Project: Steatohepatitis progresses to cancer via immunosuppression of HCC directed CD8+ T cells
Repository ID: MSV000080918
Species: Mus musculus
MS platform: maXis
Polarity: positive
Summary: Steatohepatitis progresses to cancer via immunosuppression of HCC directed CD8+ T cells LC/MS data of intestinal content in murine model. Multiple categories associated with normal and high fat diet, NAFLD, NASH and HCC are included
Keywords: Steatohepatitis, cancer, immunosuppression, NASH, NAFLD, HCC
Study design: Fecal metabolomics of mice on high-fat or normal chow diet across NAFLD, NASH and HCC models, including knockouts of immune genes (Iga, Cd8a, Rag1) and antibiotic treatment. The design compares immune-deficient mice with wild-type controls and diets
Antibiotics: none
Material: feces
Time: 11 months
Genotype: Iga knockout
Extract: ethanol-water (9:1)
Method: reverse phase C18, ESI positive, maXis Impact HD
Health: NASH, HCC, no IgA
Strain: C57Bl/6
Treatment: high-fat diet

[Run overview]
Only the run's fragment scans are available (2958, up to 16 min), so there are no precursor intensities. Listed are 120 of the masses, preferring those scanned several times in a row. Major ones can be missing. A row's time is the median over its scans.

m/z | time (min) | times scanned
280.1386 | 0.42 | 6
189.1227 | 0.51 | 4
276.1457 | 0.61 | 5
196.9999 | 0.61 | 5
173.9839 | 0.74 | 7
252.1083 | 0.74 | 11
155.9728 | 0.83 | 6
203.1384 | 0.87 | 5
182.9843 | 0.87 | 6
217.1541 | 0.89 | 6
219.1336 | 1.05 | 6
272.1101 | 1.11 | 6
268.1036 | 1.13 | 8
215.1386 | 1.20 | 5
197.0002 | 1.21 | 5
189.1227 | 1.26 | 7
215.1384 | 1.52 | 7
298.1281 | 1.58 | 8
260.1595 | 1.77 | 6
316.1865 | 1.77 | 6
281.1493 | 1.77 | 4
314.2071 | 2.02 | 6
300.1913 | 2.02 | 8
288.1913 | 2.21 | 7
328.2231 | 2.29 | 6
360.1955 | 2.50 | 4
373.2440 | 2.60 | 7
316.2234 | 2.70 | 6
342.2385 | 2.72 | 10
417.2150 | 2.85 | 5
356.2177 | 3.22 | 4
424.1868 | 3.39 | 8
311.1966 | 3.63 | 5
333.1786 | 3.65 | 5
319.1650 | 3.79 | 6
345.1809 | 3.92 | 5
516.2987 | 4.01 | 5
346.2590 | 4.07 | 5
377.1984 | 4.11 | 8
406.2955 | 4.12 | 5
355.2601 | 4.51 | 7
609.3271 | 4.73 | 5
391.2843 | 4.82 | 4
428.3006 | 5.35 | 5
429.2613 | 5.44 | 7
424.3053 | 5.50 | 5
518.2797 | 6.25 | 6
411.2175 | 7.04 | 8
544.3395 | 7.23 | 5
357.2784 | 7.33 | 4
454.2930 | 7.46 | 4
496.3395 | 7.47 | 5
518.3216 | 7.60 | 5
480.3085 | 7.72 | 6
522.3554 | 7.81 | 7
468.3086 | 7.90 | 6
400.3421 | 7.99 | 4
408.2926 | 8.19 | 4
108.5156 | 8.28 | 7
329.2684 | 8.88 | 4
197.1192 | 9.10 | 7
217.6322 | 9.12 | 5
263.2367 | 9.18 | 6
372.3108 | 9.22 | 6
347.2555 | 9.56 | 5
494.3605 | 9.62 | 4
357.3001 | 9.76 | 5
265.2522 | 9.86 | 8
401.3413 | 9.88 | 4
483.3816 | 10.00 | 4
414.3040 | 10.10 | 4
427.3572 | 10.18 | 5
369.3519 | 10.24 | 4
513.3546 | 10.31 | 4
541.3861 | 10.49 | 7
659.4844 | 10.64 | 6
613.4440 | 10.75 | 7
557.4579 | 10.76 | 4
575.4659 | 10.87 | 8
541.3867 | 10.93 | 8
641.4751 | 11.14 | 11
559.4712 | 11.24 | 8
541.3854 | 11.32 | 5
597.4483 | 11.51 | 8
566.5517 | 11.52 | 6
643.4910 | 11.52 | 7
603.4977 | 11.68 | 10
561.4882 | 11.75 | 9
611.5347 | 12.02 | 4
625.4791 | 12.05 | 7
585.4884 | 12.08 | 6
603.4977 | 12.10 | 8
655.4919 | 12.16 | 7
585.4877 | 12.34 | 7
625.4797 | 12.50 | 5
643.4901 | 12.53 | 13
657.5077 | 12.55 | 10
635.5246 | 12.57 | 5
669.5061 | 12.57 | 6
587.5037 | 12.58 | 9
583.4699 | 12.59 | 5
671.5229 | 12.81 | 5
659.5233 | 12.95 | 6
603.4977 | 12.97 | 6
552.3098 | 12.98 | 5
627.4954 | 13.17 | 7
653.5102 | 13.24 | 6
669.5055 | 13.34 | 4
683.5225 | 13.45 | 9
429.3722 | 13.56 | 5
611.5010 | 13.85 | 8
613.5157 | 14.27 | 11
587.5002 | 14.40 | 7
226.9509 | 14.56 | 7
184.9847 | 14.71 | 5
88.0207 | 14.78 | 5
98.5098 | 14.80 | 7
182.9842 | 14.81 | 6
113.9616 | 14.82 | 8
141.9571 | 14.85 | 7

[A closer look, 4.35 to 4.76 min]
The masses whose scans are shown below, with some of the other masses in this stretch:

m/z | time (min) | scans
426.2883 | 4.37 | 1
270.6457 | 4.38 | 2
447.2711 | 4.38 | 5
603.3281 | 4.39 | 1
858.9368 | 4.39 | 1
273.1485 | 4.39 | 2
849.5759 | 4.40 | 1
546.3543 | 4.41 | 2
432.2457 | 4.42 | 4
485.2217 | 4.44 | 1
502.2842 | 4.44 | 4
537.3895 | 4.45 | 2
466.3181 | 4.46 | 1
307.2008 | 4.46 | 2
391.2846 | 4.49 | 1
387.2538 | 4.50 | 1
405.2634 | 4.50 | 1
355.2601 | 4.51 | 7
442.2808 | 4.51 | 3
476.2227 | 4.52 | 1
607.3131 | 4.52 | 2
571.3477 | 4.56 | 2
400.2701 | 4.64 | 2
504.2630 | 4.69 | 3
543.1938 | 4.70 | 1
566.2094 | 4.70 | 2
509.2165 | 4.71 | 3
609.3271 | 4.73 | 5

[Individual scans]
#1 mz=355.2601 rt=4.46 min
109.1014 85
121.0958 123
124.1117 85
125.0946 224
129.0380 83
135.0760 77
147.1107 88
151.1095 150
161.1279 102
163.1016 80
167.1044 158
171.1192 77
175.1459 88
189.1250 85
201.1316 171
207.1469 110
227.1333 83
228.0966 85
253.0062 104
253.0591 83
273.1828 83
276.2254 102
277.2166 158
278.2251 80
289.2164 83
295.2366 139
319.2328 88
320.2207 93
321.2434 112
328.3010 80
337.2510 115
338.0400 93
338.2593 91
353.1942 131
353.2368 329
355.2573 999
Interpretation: Low-mass fragments fit 124.1117 C8H14N+, 121.0958 C4H13N2O2+, 109.1014 C8H13+. No formula scored well. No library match.

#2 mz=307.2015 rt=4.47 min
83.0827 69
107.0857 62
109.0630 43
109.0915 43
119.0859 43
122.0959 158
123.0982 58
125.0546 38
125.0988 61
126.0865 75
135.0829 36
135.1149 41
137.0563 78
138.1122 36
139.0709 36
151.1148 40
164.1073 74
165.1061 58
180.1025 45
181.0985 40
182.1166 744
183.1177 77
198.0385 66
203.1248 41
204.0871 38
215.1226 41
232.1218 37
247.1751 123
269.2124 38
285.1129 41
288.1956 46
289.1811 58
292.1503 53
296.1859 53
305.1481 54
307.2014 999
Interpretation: Tentative composition C17H27N2O3+. Estimated probability 0.67.
Peak formulas, by exact mass:
  107.0857 = C8H11+
  119.0859 = C9H11+
  122.0959 = C8H12N+
  164.1073 = C10H14NO+
  182.1166 = C10H16NO2+
  307.2014 = precursor

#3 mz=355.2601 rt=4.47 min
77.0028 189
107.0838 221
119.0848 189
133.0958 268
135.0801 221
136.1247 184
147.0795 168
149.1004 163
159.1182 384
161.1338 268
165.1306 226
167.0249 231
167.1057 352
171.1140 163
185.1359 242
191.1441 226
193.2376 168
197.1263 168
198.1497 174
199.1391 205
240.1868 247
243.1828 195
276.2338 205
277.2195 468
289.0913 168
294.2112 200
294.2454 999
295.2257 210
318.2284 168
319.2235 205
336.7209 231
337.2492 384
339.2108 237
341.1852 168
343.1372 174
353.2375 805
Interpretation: Mass differences fit H2O to 337.2492. Low-mass fragments fit 135.0801 C9H11O+, 133.0958 C5H13N2O2+, 119.0848 C9H11+. No formula scored well. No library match.

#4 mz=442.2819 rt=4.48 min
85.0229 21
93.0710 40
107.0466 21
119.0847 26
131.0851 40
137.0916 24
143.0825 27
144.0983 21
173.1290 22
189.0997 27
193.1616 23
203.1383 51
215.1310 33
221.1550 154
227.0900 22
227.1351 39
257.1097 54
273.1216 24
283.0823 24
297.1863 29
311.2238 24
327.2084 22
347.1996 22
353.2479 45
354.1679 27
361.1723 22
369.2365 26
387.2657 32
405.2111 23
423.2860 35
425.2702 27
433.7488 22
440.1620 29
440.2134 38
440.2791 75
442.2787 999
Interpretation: Low-mass fragments fit 131.0851 C10H11+, 119.0847 C9H11+. No formula scored well. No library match.

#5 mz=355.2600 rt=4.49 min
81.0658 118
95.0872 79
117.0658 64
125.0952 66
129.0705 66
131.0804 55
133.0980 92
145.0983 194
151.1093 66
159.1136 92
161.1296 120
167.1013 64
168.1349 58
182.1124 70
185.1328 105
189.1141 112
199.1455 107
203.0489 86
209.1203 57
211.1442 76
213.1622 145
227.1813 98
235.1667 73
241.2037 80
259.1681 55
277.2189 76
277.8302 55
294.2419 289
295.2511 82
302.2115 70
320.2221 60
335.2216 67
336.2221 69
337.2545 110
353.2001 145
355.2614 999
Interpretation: Mass differences fit H2O + NH3 to 320.2221. Low-mass fragments fit 131.0804 C5H11N2O2+. No formula scored well. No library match.

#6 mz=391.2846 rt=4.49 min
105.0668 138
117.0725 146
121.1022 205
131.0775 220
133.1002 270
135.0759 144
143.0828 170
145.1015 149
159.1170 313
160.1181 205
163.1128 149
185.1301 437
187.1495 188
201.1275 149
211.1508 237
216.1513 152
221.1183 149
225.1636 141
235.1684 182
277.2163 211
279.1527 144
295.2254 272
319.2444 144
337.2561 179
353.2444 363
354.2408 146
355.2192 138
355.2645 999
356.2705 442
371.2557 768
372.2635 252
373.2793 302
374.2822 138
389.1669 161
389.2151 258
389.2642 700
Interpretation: Ion formula C24H39O4+; adduct and structure open.

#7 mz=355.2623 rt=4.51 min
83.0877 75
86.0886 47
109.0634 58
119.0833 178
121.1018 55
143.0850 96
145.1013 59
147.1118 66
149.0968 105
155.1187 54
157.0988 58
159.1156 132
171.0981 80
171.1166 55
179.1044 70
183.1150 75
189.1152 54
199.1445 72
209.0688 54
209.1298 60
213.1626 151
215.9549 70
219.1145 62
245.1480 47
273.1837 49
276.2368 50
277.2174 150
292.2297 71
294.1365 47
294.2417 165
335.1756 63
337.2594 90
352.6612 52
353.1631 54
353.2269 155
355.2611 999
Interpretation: Tentative composition C24H35O2+.

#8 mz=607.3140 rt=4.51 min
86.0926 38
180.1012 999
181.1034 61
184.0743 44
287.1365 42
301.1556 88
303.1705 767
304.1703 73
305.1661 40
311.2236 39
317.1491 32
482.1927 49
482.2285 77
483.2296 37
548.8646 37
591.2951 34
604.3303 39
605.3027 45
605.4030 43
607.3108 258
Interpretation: C33H43N4O7+; most likely C33H42N4O7 as [M+H]+. No structure assigned. Estimated probability 0.84. Likely class: Tetrapyrroles and derivatives.
Peak formulas, by exact mass:
  180.1012 = C10H14NO2+
  287.1365 = C16H19N2O3+
  303.1705 = C17H23N2O3+
  607.3108 = precursor

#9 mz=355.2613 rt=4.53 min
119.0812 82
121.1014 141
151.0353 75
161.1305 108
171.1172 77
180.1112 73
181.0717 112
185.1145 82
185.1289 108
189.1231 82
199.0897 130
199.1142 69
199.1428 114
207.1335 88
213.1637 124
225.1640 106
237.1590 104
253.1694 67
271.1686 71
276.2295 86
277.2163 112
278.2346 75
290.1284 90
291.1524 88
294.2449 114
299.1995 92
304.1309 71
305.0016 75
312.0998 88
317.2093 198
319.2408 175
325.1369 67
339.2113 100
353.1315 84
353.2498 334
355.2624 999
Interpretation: Ion formula C24H35O2+; adduct and structure open. A better scan would help confirm this.

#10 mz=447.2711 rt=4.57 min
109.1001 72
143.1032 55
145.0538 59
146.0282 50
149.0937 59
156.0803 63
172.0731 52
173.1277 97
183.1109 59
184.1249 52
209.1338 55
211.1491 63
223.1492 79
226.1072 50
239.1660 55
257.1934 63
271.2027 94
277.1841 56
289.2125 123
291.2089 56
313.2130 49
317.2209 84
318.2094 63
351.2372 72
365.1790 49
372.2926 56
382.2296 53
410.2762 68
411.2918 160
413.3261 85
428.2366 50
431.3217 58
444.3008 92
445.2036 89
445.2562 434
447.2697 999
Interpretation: Tentative composition C24H40NaO6+.

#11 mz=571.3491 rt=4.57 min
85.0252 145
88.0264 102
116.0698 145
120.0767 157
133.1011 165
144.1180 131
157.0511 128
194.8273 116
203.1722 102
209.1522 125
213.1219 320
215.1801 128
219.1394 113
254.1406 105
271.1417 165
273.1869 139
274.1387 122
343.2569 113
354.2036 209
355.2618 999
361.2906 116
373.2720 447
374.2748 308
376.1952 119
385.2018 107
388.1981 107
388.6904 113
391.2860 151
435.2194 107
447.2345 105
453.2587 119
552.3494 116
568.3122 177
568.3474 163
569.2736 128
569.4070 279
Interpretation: Ion formula C30H51O10+; adduct and structure open. A better scan would help confirm this. Much of the strong signal is not assigned to this ion.

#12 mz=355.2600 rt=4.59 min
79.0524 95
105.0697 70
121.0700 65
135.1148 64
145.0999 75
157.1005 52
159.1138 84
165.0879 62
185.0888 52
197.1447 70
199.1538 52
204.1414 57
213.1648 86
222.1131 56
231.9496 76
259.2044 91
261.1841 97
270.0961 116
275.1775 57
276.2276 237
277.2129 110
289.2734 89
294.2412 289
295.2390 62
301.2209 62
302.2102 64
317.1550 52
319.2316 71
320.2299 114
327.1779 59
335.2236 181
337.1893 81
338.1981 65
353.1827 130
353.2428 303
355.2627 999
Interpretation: Mass differences fit C2H4O2 to 295.2390, C6H6 to 277.2129. Low-mass fragments fit 145.0999 C11H13+, 105.0697 C8H9+. No formula scored well. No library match.

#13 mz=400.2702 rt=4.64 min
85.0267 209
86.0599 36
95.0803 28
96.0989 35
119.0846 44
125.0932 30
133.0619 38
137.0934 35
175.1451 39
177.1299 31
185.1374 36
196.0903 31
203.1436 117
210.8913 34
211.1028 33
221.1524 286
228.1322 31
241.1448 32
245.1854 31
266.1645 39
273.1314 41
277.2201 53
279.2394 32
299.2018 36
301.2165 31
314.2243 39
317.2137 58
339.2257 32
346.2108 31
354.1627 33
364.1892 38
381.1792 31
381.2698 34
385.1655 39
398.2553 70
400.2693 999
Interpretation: Tentative composition C21H38NO6+. A better scan would help confirm this.

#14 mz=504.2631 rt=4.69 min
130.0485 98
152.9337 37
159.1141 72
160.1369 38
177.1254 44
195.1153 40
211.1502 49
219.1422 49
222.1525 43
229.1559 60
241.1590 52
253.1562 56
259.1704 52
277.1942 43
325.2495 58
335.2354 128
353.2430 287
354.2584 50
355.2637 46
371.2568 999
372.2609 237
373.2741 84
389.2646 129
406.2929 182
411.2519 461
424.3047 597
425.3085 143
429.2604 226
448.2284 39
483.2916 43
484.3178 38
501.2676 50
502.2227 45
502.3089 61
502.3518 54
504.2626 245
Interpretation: Tentative composition C24H42NO8S+. A better scan would help confirm this. Much of the strong signal is not assigned to this ion.

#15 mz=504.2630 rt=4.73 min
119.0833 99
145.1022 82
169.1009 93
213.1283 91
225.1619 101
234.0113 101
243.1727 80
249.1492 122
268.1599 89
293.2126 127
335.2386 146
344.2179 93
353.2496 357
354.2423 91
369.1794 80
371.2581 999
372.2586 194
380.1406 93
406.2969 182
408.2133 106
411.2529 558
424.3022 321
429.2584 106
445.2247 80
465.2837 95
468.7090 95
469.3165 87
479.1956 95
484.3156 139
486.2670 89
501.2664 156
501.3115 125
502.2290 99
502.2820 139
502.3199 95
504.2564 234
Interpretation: Tentative composition C24H42NO8S+. Estimated probability 0.57.
Peak formulas, by exact mass:
  169.1009 = C13H13+
  225.1619 = C17H21+
  243.1727 = C17H23O+
  249.1492 = C18H19N+•
  293.2126 = C15H33O3S+
  335.2386 = C21H35OS+
  353.2496 = C21H37O2S+
  354.2423 = C23H32NO2+
  371.2581 = C21H39O3S+
  408.2133 = C22H32O7+•
  411.2529 = C23H39O4S+
  424.3022 = C24H42NO5+
  445.2247 = C22H37O7S+
  504.2564 = precursor

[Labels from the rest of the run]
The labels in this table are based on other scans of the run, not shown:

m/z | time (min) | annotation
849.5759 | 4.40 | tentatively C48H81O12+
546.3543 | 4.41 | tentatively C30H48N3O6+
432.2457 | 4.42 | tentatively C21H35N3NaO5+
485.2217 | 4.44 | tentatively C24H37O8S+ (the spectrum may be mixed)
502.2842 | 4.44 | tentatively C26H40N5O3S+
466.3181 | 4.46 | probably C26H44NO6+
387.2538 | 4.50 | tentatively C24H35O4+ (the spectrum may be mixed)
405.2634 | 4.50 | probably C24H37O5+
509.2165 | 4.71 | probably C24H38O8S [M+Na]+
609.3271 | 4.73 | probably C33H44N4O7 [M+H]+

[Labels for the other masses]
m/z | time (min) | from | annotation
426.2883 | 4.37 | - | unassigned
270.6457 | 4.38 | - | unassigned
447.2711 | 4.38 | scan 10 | tentatively C24H40NaO6+
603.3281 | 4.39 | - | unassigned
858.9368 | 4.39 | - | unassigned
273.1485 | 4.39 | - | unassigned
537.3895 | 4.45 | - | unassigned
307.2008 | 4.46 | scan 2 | tentatively C17H27N2O3+
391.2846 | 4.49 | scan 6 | probably C24H39O4+
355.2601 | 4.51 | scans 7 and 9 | tentatively C24H35O2+
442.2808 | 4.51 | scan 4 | unassigned
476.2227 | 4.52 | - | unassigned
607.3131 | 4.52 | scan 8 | probably C33H42N4O7 [M+H]+
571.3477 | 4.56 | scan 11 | probably C30H51O10+ (the spectrum may be mixed)
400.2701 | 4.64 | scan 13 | tentatively C21H38NO6+
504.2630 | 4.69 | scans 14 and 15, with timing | probably [M+NH4]+ of the molecule that gives 509.2165 (C24H38O8S)
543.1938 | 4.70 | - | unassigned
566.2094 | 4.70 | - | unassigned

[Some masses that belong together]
- At 4.71 min, 2 masses probably come from one molecule, C24H38O8S: 509.2165 [M+Na]+ and 504.2630 [M+NH4]+.